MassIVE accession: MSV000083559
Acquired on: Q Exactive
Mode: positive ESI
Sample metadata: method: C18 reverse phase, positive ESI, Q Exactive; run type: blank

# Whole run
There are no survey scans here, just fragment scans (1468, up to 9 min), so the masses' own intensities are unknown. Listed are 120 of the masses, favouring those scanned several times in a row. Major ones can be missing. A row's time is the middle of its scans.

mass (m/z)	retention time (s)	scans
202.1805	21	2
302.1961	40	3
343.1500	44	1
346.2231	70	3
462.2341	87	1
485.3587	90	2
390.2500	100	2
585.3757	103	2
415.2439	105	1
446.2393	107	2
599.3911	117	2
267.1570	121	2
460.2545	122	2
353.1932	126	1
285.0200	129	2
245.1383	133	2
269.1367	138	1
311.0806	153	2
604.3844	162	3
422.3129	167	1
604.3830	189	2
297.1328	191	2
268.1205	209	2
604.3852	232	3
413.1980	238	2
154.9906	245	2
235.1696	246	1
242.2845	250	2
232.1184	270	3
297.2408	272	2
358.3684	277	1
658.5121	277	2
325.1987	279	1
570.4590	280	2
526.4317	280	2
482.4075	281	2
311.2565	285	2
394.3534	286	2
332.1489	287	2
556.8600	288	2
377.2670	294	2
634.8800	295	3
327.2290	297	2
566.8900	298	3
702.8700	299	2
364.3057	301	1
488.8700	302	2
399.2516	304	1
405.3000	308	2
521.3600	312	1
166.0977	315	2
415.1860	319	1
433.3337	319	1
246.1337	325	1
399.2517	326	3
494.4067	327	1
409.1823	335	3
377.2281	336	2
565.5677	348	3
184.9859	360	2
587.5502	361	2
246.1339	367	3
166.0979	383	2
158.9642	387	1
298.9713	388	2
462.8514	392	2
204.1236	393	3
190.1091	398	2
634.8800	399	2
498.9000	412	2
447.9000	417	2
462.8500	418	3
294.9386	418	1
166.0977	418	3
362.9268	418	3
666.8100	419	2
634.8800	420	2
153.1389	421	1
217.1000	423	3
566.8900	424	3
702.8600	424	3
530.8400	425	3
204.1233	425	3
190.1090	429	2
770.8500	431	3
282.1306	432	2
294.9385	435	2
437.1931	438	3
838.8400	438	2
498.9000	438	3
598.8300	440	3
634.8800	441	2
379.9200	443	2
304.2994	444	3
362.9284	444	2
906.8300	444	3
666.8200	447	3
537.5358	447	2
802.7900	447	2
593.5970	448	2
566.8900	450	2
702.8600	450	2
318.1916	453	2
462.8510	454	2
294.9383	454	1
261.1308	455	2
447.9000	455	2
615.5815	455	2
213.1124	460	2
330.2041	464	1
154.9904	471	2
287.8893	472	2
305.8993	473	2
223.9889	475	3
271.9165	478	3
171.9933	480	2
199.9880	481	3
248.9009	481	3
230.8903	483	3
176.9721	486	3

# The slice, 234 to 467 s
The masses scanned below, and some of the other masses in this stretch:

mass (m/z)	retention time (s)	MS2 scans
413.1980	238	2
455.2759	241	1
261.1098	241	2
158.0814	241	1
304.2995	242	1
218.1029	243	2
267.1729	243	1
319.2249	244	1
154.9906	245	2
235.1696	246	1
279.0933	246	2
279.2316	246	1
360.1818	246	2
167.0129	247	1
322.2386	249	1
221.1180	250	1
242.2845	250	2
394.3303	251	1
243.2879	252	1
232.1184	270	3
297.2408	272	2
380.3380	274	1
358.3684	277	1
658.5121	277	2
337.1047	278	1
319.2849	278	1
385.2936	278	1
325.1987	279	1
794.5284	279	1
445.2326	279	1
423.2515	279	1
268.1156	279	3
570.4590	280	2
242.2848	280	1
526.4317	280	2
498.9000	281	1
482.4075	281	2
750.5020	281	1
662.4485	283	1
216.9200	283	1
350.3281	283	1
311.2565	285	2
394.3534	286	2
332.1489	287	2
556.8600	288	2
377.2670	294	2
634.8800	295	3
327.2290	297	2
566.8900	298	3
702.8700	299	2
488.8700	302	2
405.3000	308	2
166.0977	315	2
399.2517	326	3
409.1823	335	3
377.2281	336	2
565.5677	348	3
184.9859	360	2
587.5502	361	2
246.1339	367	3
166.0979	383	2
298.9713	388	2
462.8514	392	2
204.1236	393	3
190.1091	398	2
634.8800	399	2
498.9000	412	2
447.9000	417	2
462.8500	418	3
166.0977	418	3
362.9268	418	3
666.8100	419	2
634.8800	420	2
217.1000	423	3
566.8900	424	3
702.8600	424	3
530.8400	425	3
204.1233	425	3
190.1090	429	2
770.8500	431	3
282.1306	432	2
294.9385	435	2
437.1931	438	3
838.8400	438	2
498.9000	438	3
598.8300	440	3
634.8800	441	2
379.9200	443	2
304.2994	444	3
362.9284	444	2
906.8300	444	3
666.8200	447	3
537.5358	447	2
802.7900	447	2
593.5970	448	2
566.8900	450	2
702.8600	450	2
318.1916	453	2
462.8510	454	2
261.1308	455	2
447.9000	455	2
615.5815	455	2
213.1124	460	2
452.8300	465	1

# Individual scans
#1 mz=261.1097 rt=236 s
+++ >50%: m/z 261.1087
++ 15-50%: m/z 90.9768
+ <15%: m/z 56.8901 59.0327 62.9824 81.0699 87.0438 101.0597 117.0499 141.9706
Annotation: Ion formula probably C13H18NaO4+. A better scan would help confirm this.

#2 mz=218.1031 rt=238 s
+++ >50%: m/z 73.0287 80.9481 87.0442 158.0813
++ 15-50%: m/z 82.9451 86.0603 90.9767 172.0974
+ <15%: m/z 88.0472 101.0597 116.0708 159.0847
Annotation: Neutral losses: CH2O2 to 172.0974, C2H4O2 to 158.0813, C5H8O4 to 86.0603. Peaks explained: 172.0974 C8H14NO3+, 158.0813 C7H12NO3+, 116.0708 C5H10NO2+, 87.0442 C4H7O2+, 86.0603 C4H8NO+, 73.0287 C3H5O2+. C9H16NO5+; most likely C9H15NO5 as [M+H]+. No structure assigned.

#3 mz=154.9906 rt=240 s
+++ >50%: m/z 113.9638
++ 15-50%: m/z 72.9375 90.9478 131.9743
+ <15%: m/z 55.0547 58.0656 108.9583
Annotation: Likely inorganic or metal-containing ion.

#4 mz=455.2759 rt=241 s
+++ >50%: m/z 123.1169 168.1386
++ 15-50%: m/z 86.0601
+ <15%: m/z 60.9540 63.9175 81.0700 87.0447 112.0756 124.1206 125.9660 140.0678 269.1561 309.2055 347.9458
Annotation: Low-mass fragments fit 123.1169 C9H15+, 87.0447 C4H7O2+, 86.0601 C4H8NO+, 81.0700 C6H9+. Ranked ion formulas (unconfirmed): C23H39N2O7+ 0.32.

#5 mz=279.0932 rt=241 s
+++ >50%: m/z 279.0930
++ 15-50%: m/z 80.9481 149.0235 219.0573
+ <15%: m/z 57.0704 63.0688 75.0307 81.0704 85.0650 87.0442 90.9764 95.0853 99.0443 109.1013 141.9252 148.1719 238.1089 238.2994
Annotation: The ion is C18H16OP+.

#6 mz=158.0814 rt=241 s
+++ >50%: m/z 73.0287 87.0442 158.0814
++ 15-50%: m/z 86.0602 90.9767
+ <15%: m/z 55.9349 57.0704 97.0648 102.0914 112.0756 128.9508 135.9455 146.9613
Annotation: Ion formula probably C7H12NO3+.

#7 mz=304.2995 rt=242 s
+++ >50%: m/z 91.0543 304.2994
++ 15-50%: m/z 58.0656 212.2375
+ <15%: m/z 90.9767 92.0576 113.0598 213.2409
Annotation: Peaks explained: 212.2375 C14H30N+, 91.0543 C7H7+. Tentatively Benzododecinium, CCCCCCCCCCCC[N+](C)(C)Cc1ccccc1 or a related isomer (C21H38N, [M]+).

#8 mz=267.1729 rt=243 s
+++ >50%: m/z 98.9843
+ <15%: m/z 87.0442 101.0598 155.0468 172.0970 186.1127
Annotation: [M+H]+ of C12H27O4P; best candidate, uncertain: Tributyl phosphate, CCCCOP(=O)(OCCCC)OCCCC.
Possible structures for C12H27O4P [M+H]+ (probability):
Tributyl phosphate, CCCCOP(=O)(OCCCC)OCCCC 65%
Triisobutyl phosphate, CC(C)COP(=O)(OCC(C)C)OCC(C)C 4%
none of these 31%

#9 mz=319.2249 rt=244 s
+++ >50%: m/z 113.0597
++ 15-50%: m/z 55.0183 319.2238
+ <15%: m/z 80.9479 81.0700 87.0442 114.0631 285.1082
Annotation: Ion formula probably C20H31O3+. A better scan would help confirm this.

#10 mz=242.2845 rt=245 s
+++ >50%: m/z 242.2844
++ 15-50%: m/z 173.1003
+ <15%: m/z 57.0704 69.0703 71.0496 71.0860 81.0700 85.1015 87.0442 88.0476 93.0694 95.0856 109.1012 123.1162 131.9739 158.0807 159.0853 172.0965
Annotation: The ion is C16H36N+.

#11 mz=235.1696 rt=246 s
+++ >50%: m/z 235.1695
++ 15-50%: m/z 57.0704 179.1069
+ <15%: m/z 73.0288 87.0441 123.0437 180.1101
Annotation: Neutral losses: C4H8 to 179.1069. Likely 3,5-Ditert-butyl-4-hydroxybenzaldehyde, CC(C)(C)c1cc(C=O)cc(C(C)(C)C)c1O (C15H22O2, [M+H]+).
Possible structures for C15H22O2 [M+H]+ (probability):
3,5-Ditert-butyl-4-hydroxybenzaldehyde, CC(C)(C)c1cc(C=O)cc(C(C)(C)C)c1O 88%
3,5-Di-tert-butylsalicylaldehyde, CC(C)(C)c1cc(C=O)c(O)c(C(C)(C)C)c1 6%
none of these 6%

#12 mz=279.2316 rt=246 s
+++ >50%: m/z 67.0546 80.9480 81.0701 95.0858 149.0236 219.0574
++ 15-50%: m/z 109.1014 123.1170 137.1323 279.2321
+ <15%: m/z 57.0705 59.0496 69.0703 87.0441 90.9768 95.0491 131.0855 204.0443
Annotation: Assigned product ions: 95.0858 C7H11+, 81.0701 C6H9+, 67.0546 C5H7+. The ion is C18H31O2+.

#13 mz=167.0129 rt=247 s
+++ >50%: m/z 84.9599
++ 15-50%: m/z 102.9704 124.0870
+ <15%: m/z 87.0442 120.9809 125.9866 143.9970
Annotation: Likely calcium adduct ion: CaC5H7N2O2+.

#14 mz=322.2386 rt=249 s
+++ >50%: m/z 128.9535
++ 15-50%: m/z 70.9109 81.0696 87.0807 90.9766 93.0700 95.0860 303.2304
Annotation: Fragments: 95.0860 C7H11+, 93.0700 C7H9+, 87.0807 C5H11O+, 81.0696 C6H9+. Ion formula probably C19H32NO3+.

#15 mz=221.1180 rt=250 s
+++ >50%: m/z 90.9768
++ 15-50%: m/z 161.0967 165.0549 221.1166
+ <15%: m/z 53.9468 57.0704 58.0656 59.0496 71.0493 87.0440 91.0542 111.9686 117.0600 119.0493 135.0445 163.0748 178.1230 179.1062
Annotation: Neutral losses: C4H8 to 165.0549, C2H4O2 to 161.0967. C13H17O3+; most likely C13H16O3 as [M+H]+. No structure assigned.

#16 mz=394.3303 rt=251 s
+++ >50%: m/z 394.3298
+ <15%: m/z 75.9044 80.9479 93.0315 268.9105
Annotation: The ion is C22H45NNaO3+. Another ion of the same compound would help confirm this.

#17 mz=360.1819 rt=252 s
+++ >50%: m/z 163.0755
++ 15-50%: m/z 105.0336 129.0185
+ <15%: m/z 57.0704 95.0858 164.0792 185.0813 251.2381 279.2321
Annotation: [M+NH4]+ of C20H22O5; best candidate, uncertain: Di(propylene glycol) dibenzoate, CC(COCC(C)OC(=O)c1ccccc1)OC(=O)c1ccccc1. Class: Benzene and substituted derivatives.
Possible structures for C20H22O5 [M+NH4]+ (probability):
Di(propylene glycol) dibenzoate, CC(COCC(C)OC(=O)c1ccccc1)OC(=O)c1ccccc1 61%
2-(2-benzoyloxypropoxy)propyl benzoate, CC(COC(=O)c1ccccc1)OCC(C)OC(=O)c1ccccc1 14%
2-(1-benzoyloxypropan-2-yloxy)propyl benzoate, CC(COC(=O)c1ccccc1)OC(C)COC(=O)c1ccccc1 6%
3-(3-benzoyloxypropoxy)propyl benzoate, O=C(OCCCOCCCOC(=O)c1ccccc1)c1ccccc1 4%
none of these 15%

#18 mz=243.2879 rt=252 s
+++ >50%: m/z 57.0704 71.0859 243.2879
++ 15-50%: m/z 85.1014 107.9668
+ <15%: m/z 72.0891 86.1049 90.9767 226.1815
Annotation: The ion is C16H36N+. The selected precursor is its M+1 isotope peak.

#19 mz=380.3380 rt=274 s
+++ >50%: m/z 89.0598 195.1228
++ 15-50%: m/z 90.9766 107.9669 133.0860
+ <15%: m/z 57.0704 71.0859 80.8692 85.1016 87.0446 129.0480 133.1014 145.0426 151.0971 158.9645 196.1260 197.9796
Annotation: Tentatively 3,6,9,12-Tetraoxatetracosan-1-ol, CCCCCCCCCCCCOCCOCCOCCOCCO or a related isomer (C20H42O5, [M+NH4]+). Class: Organooxygen compounds.

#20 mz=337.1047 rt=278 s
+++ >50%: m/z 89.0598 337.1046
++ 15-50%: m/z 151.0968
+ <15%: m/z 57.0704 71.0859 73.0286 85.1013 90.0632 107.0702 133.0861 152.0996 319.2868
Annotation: Low-mass fragments fit 107.0702 C4H11O3+, 89.0598 C4H9O2+, 85.1013 C6H13+, 71.0859 C5H11+, 57.0704 C4H9+. Ranked ion formulas (unconfirmed): C13H22O8P+ 0.48; C18H18NaO5+ 0.09.

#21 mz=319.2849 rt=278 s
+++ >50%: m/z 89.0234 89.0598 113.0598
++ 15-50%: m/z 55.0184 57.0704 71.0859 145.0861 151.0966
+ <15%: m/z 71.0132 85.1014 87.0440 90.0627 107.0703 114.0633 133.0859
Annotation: Fragment formulas: 113.0598 C6H9O2+, 89.0234 C3H5O3+. Tentatively Triethylene Glycol Monododecyl Ether, CCCCCCCCCCCCOCCOCCOCCO or a related isomer (C18H38O4, [M+H]+).

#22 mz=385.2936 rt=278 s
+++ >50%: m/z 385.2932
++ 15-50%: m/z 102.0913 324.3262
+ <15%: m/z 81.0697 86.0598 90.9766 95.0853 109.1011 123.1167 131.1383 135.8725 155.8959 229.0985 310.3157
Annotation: Elutes with scan 19, and together they fit one molecule, C20H42O5, as [M+NH4]+ there and [M+Na]+ here. So this ion is probably C20H42NaO5+.

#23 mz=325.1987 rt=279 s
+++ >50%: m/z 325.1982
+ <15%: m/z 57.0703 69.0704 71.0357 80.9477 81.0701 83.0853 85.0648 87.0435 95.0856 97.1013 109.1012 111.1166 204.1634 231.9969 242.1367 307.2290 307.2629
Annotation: Ion formula probably C16H30NaO5+. A better scan would help confirm this.

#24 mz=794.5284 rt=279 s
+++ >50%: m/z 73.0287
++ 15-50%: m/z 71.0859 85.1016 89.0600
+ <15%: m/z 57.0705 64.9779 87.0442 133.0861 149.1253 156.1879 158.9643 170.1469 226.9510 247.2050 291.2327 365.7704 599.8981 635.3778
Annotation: C40H76NO14+; most likely C40H72O14 as [M+NH4]+. No structure assigned.
Possible structures for C40H72O14 [M+NH4]+ (probability):
CCCCCCCCCc1ccc(OCCOCCOCCOCCOCCOCCOCCOCCOCCOCCOCCOCC(=O)OC)cc1 12%
CCCCCCCCCc1ccc(OCCOCCOCCOCCOCCOCCOCCOCCOCCOCCOCCOCCC(=O)O)cc1 10%
CCCCCCCCCc1ccc(OCCOCCOCCOCCOCCOCCOCCOCCOCCOCCOCCOCCOC=O)cc1 (in silico) 6%
none of these 72%

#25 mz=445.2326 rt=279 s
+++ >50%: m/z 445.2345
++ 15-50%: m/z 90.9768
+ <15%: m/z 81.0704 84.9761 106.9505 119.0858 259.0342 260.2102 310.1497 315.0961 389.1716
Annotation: Neutral losses: C4H8 to 389.1716. C20H39NaO7P+; most likely C20H39O7P as [M+Na]+. No structure assigned. A better scan would help confirm this.
Possible structures for C20H39O7P [M+Na]+ (probability):
dibutyl 2-dibutoxyphosphorylbutanedioate, CCCCOC(=O)CC(C(=O)OCCCC)P(=O)(OCCCC)OCCCC 43%
CC(C)COC(=O)CC(C(=O)OCC(C)C)P(=O)(OCC(C)C)OCC(C)C (in silico) 3%
none of these 54%

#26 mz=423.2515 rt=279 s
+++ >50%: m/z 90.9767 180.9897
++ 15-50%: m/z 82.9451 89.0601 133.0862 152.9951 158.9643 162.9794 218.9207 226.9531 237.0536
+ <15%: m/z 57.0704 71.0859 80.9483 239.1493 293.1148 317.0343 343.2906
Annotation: Comes out with scan 25, and together they fit one molecule, C20H39O7P, as [M+Na]+ there and [M+H]+ here. [M+H]+ of C20H39O7P; best candidate, uncertain: dibutyl 2-dibutoxyphosphorylbutanedioate, CCCCOC(=O)CC(C(=O)OCCCC)P(=O)(OCCCC)OCCCC. A better scan would help confirm this.
Possible structures for C20H39O7P [M+H]+ (probability):
dibutyl 2-dibutoxyphosphorylbutanedioate, CCCCOC(=O)CC(C(=O)OCCCC)P(=O)(OCCCC)OCCCC 58%
none of these 42%

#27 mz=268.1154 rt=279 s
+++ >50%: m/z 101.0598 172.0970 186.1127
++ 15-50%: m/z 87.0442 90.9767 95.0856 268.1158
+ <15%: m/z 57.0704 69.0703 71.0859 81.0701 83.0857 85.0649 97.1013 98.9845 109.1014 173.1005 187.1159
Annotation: Low-mass fragments fit 95.0856 C7H11+, 87.0442 C4H7O2+, 81.0701 C6H9+, 69.0703 C5H9+, 57.0704 C4H9+. Ranked ion formulas (unconfirmed): C11H17F3NO3+ 0.09.

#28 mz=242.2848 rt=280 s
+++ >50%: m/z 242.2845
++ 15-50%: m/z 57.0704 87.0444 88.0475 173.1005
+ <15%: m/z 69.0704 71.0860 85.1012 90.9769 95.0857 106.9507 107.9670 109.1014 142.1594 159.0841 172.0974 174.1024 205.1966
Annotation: The ion is C16H36N+.

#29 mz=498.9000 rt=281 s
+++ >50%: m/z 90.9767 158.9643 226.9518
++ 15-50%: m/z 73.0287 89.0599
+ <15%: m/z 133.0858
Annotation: Likely salt cluster ion.

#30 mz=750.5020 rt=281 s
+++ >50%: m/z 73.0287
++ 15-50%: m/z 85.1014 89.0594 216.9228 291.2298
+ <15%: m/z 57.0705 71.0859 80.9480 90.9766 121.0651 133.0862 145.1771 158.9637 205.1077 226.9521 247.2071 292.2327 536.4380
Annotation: C38H72NO13+; most likely C38H68O13 as [M+NH4]+. No structure assigned. Class: Phenol ethers.
Possible structures for C38H68O13 [M+NH4]+ (probability):
CCCCCCCCCc1ccc(OCCOCCOCCOCCOCCOCCOCCOCCOCCOCCOCCC(=O)O)cc1 13%
CCCCCCCCCc1ccc(OCCOCCOCCOCCOCCOCCOCCOCCOCCOCCOCC(=O)OC)cc1 10%
CCCCCCCCCc1ccc(OCCOCCOCCOCCOCCOCCOCCOCCOCCOCCOCCOC=O)cc1 (in silico) 10%
none of these 67%

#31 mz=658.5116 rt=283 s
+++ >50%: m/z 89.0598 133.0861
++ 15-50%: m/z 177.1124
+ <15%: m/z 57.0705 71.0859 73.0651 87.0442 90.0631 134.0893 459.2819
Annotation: C33H72NO11+; most likely C33H68O11 as [M+NH4]+. No structure assigned.
Possible structures for C33H68O11 [M+NH4]+ (probability):
C13-Alcohol-10-ethoxylate, CCCCCCCCCCCCCOCCOCCOCCOCCOCCOCCOCCOCCOCCOCCO 23%
CCCCCCCCCCCC(C)OCCOCCOCCOCCOCCOCCOCCOCCOCCOCCO 20%
CC(C)CCCCCCCCCCOCCOCCOCCOCCOCCOCCOCCOCCOCCOCCO 5%
none of these 52%

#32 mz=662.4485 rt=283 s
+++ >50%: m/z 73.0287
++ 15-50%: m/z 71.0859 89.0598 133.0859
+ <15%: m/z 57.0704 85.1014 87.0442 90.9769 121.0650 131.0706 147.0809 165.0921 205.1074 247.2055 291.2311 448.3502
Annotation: C34H64NO11+; most likely C34H60O11 as [M+NH4]+. No structure assigned.
Possible structures for C34H60O11 [M+NH4]+ (probability):
CCCCCCCCCc1ccc(OCCOCCOCCOCCOCCOCCOCCOCCOCCOC=O)cc1 (in silico) 14%
CCCCCCCCCc1ccc(OCCOCCOCCOCCOCCOCCOCCOCCOCCC(=O)O)cc1 13%
CCCCCCCCCc1ccc(OCCOCCOCCOCCOCCOCCOCCOCCOCC(=O)OC)cc1 5%
none of these 68%

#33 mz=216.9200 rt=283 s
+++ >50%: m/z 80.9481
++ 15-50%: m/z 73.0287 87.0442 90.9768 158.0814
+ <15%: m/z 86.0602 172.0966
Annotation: Unassigned.

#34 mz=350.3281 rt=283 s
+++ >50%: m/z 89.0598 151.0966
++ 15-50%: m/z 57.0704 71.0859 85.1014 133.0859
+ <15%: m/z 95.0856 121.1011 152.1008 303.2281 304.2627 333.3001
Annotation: Tentatively 2-[2-(2-tridecoxyethoxy)ethoxy]ethanol, CCCCCCCCCCCCCOCCOCCOCCO or a related isomer (C19H40O4, [M+NH4]+).

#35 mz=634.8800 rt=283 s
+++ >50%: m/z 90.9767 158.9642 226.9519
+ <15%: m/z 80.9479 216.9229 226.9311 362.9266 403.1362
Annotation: Likely salt cluster ion.

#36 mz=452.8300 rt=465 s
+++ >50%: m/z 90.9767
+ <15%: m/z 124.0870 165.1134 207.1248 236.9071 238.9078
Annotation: Likely inorganic or metal-containing ion.

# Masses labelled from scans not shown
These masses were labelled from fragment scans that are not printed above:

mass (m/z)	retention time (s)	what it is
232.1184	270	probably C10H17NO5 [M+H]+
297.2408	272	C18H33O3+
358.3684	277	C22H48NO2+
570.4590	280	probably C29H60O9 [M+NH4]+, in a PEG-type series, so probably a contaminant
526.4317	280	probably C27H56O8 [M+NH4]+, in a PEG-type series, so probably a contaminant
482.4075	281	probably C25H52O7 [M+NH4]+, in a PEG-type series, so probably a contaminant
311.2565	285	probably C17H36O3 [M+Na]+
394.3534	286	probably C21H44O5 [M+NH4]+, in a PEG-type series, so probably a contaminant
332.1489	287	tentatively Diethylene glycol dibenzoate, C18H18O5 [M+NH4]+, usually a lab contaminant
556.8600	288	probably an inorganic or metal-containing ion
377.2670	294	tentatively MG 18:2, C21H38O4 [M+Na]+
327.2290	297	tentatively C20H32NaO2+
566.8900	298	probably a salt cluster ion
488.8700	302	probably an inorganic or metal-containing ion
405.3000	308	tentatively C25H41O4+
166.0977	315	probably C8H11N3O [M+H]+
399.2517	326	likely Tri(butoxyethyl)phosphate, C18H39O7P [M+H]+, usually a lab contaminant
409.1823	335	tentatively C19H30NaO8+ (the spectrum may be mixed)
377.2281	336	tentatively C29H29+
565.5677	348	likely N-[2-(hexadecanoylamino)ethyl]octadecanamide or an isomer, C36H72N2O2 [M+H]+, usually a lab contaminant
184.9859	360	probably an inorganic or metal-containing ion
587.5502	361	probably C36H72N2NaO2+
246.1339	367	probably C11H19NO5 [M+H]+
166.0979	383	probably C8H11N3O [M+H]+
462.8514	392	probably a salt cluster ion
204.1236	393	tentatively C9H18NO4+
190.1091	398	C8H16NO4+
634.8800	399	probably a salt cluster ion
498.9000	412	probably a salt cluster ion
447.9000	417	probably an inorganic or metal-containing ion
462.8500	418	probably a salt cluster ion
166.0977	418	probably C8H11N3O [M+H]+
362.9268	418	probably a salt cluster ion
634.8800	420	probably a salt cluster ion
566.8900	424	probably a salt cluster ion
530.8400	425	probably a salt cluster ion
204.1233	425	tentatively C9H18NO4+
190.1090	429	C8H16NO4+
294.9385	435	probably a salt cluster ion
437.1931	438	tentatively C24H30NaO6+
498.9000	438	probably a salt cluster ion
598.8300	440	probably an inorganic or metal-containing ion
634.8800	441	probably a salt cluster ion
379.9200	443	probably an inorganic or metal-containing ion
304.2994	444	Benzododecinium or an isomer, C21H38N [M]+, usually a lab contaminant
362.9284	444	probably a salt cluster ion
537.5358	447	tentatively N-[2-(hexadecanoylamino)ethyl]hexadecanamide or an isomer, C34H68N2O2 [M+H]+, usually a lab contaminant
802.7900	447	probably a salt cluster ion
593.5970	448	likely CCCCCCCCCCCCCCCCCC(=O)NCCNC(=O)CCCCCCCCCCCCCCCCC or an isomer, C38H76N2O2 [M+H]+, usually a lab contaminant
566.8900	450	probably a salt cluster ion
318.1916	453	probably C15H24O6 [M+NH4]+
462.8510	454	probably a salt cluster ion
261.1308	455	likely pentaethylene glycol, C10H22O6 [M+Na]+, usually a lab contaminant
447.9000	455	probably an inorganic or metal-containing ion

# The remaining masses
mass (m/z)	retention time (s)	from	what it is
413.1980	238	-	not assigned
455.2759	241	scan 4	not assigned
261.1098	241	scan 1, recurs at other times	tentatively C13H18NaO4+ (perhaps background, or a peak's tail)
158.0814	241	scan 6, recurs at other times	tentatively C7H12NO3+ (perhaps background, or a peak's tail)
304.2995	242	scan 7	tentatively Benzododecinium or an isomer, C21H38N [M]+, usually a lab contaminant
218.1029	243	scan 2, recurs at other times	probably C9H15NO5 [M+H]+ (perhaps background, or a peak's tail)
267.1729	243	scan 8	tentatively Tributyl phosphate, C12H27O4P [M+H]+, usually a lab contaminant
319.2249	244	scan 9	tentatively C20H31O3+
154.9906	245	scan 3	probably an inorganic or metal-containing ion
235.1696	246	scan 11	likely 3,5-Ditert-butyl-4-hydroxybenzaldehyde, C15H22O2 [M+H]+, usually a lab contaminant
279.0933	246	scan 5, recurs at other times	probably C18H16OP+ (perhaps background, or a peak's tail)
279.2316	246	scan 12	C18H31O2+
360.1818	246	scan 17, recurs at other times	tentatively Di(propylene glycol) dibenzoate, C20H22O5 [M+NH4]+, usually a lab contaminant (perhaps background, or a peak's tail)
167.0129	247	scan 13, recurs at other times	probably a calcium adduct ion (perhaps background, or a peak's tail)
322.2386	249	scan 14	tentatively C19H32NO3+
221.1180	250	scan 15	probably C13H16O3 [M+H]+
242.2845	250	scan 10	probably C16H36N+
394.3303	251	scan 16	probably C22H45NNaO3+
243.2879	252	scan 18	perhaps an isotope peak of C16H36N+
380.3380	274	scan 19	tentatively 3,6,9,12-Tetraoxatetracosan-1-ol or an isomer, C20H42O5 [M+NH4]+, usually a lab contaminant
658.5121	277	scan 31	probably C33H68O11 [M+NH4]+
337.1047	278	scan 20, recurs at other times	not assigned (perhaps background, or a peak's tail)
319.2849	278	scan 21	tentatively Triethylene Glycol Monododecyl Ether or an isomer, C18H38O4 [M+H]+, usually a lab contaminant
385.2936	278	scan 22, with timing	probably [M+Na]+ of the molecule that gives 380.3380 (tentatively 3,6,9,12-Tetraoxatetracosan-1-ol or an isomer), usually a lab contaminant
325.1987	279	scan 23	tentatively C16H30NaO5+
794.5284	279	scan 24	probably C40H72O14 [M+NH4]+, in a PEG-type series, so probably a contaminant
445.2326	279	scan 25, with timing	probably [M+Na]+ of the molecule that gives 423.2515 (tentatively dibutyl 2-dibutoxyphosphorylbutanedioate), usually a lab contaminant
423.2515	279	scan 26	tentatively dibutyl 2-dibutoxyphosphorylbutanedioate, C20H39O7P [M+H]+, usually a lab contaminant
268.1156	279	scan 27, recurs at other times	not assigned (perhaps background, or a peak's tail)
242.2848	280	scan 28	probably C16H36N+
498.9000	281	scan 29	probably a salt cluster ion
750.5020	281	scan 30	probably C38H68O13 [M+NH4]+, in a PEG-type series, so probably a contaminant
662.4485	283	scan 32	probably C34H60O11 [M+NH4]+, in a PEG-type series, so probably a contaminant
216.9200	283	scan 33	not assigned
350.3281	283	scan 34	tentatively 2-[2-(2-tridecoxyethoxy)ethoxy]ethanol or an isomer, C19H40O4 [M+NH4]+, usually a lab contaminant
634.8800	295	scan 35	probably a salt cluster ion
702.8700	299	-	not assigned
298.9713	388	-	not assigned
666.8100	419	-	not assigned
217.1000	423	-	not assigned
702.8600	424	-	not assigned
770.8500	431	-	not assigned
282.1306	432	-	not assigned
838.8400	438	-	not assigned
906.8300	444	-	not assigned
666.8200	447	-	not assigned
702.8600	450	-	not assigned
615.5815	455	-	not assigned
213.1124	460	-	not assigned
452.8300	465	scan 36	probably an inorganic or metal-containing ion

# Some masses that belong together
- At 274 s, 2 masses probably come from one molecule, tentatively 3,6,9,12-Tetraoxatetracosan-1-ol or an isomer (C20H42O5), usually a lab contaminant: 380.3380 [M+NH4]+ and 385.2936 [M+Na]+.
- At 279 s, 2 masses probably come from one molecule, tentatively dibutyl 2-dibutoxyphosphorylbutanedioate (C20H39O7P), usually a lab contaminant: 423.2515 [M+H]+ and 445.2326 [M+Na]+.